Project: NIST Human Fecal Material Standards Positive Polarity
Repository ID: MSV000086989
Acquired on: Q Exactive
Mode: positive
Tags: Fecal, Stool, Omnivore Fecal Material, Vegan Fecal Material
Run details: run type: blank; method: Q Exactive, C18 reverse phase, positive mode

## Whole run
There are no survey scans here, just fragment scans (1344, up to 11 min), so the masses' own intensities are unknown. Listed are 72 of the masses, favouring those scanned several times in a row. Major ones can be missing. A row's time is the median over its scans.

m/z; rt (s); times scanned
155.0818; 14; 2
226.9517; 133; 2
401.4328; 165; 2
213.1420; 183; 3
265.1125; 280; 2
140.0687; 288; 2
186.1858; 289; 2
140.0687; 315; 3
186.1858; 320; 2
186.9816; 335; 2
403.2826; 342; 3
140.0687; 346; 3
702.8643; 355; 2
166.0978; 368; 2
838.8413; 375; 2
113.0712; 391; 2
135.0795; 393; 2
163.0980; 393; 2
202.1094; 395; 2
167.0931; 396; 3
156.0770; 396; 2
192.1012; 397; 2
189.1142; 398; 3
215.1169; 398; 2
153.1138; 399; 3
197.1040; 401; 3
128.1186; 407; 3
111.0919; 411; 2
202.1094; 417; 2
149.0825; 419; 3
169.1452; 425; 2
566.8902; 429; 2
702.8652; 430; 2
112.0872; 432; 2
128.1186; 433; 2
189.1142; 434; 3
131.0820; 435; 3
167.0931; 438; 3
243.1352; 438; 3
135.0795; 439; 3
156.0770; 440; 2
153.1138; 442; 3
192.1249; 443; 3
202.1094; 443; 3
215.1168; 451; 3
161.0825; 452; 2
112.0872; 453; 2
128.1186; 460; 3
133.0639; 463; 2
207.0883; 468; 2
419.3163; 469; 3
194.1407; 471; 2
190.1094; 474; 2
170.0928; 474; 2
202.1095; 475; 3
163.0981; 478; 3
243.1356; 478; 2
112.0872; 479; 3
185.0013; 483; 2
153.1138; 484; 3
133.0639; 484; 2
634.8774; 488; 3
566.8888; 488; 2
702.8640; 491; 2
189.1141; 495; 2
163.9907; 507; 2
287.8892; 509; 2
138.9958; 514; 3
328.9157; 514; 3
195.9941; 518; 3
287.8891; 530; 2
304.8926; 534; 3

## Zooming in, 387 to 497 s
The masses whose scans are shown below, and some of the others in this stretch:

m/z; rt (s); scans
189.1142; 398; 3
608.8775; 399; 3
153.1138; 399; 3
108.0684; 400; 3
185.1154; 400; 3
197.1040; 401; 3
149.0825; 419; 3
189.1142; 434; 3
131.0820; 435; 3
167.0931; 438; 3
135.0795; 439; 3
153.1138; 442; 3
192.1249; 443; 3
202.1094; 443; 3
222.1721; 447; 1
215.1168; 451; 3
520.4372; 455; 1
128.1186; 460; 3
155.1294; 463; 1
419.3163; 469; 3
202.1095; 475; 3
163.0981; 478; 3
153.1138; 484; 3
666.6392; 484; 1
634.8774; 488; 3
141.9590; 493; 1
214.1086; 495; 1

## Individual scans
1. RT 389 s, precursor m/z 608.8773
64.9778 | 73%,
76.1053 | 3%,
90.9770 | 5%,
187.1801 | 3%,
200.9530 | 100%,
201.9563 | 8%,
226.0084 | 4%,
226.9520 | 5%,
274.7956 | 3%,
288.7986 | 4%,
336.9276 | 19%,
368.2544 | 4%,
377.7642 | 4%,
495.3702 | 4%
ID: Likely inorganic or metal-containing ion. Estimated probability 0.80.

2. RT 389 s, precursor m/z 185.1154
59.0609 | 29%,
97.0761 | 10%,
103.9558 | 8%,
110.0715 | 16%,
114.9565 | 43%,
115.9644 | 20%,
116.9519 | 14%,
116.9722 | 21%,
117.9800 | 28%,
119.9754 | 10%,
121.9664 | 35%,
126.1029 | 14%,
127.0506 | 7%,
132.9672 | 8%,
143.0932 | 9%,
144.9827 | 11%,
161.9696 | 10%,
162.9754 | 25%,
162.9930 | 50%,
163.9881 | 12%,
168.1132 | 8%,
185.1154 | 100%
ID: Likely inorganic or metal-containing ion. This scan alone may not settle the call. Estimated probability 0.78.

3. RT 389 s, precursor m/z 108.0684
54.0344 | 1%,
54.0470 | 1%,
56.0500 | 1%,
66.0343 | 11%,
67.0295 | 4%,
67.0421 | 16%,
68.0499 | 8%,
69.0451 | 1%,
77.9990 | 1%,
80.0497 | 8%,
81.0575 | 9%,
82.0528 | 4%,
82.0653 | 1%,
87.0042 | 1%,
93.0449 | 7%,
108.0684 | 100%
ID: Losses from the precursor: HCN to 81.0575. Low-mass fragments fit 93.0449 C5H5N2+, 80.0497 C5H6N+, 69.0451 C3H5N2+, 68.0499 C4H6N+, 67.0295 C3H3N2+, 66.0343 C4H4N+. Formula: undetermined. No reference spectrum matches.

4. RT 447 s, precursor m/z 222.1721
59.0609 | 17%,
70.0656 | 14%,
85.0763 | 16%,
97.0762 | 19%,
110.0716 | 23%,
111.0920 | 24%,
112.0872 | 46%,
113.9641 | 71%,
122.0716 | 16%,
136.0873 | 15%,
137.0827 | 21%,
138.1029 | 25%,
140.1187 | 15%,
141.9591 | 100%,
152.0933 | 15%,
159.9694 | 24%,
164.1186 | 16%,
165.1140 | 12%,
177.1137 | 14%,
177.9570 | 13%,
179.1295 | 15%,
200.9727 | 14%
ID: Tentative composition C11H20N5+. The call may need more than this one scan. Estimated probability 0.81.
Peak assignments:
179.1295: C9H15N4+ loss of C2H5N
165.1140: C8H13N4+ loss of C3H7N
164.1186: C9H14N3+ loss of C2H6N2
152.0933: C6H10N5+ loss of C5H10
140.1187: C7H14N3+ loss of C4H6N2
138.1029: C7H12N3+ loss of C4H8N2
137.0827: C6H9N4+ loss of C5H11N
136.0873: C7H10N3+ loss of C4H10N2
122.0716: C6H8N3+
112.0872: C5H10N3+
111.0920: C6H11N2+
110.0716: C5H8N3+
97.0762: C5H9N2+
85.0763: C4H9N2+
70.0656: C4H8N+
59.0609: C2H7N2+

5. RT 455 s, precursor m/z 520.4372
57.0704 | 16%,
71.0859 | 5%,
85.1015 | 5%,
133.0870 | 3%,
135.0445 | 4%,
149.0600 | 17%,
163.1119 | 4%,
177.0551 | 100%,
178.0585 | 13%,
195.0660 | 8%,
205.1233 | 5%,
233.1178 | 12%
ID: Likely formula C32H54O4 ([M+NH4]+, ion C32H58NO4+). Estimated probability 0.96.
Peak assignments:
233.1178: C14H17O3+
205.1233: C13H17O2+
195.0660: C10H11O4+
177.0551: C10H9O3+
163.1119: C11H15O+
149.0600: C9H9O2+
85.1015: C6H13+
71.0859: C5H11+
57.0704: C4H9+

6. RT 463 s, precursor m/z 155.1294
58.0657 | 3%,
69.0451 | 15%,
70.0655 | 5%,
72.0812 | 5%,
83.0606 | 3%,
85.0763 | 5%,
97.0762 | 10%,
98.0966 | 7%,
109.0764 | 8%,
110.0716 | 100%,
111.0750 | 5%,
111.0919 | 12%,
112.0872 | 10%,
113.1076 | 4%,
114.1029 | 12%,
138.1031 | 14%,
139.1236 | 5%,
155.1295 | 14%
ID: Composition C7H15N4+; not identified further. Estimated probability 1.00.
Peak assignments:
155.1295: C7H15N4+ (precursor)
138.1031: C7H12N3+ loss of NH3
114.1029: C5H12N3+ loss of C2H3N
113.1076: C6H13N2+ loss of CH2N2
112.0872: C5H10N3+ loss of C2H5N
111.0919: C6H11N2+ loss of CH4N2
110.0716: C5H8N3+ loss of C2H7N
109.0764: C6H9N2+ loss of CH6N2
98.0966: C6H12N+ loss of CH3N3
97.0762: C5H9N2+ loss of C2H6N2
85.0763: C4H9N2+ loss of C3H6N2
72.0812: C4H10N+ loss of C3H5N3
70.0655: C4H8N+ loss of C3H7N3
69.0451: C3H5N2+ loss of C4H10N2

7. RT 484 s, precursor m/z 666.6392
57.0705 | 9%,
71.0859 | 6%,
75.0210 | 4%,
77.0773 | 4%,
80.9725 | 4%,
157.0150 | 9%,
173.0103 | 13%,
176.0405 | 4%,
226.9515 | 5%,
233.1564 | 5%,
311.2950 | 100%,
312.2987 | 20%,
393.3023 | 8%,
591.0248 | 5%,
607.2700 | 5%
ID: Tentative composition C42H84NO4+. Estimated probability 0.73.
Peak assignments:
311.2950: C20H39O2+
71.0859: C5H11+
57.0705: C4H9+
Ranked candidates for C42H84NO4 [M]+:
dimethylbis[2-(octadecanoyloxy)ethyl]azanium, CCCCCCCCCCCCCCCCCC(=O)OCC[N+](C)(C)CCOC(=O)CCCCCCCCCCCCCCCCC: 17%
other: 83%

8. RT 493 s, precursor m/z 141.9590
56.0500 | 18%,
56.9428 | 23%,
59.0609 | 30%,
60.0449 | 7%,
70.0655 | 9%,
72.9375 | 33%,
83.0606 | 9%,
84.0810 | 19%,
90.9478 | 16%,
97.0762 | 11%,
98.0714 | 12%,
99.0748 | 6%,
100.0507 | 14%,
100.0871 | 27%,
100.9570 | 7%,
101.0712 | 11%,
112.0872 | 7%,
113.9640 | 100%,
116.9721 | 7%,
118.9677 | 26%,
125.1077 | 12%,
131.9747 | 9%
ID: Likely iron adduct ion: FeC3H4NO2+. Estimated probability 0.97.

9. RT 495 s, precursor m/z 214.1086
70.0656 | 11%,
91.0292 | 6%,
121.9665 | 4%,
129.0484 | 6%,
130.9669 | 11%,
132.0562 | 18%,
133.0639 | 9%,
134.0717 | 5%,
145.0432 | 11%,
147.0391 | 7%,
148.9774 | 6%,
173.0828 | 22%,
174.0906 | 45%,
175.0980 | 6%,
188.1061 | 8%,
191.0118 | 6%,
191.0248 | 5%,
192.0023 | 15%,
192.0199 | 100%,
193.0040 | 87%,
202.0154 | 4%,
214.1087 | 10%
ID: Composition C11H12N5+; not identified further. This scan alone may not settle the call. Some main peaks are unassigned, so the spectrum may be mixed.

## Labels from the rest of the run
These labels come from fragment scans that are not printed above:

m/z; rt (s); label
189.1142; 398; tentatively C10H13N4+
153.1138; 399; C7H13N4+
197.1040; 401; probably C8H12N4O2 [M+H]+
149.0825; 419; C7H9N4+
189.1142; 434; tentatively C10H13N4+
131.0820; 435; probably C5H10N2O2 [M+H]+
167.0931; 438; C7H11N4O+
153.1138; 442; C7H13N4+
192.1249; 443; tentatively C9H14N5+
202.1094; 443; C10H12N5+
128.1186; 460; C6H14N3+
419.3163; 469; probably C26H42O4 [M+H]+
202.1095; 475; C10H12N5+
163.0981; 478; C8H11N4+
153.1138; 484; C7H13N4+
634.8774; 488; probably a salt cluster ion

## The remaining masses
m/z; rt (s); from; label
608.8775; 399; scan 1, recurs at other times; probably an inorganic or metal-containing ion (perhaps background, or a peak's tail)
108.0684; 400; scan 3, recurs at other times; unknown (perhaps background, or a peak's tail)
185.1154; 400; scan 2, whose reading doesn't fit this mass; unknown
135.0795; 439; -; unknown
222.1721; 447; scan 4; tentatively C11H20N5+
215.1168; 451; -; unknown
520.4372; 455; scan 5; probably C32H54O4 [M+NH4]+
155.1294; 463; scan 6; C7H15N4+
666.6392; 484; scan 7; tentatively C42H84NO4+
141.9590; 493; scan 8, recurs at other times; probably an iron adduct ion (perhaps background, or a peak's tail)
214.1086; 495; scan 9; probably C11H12N5+ (the spectrum may be mixed)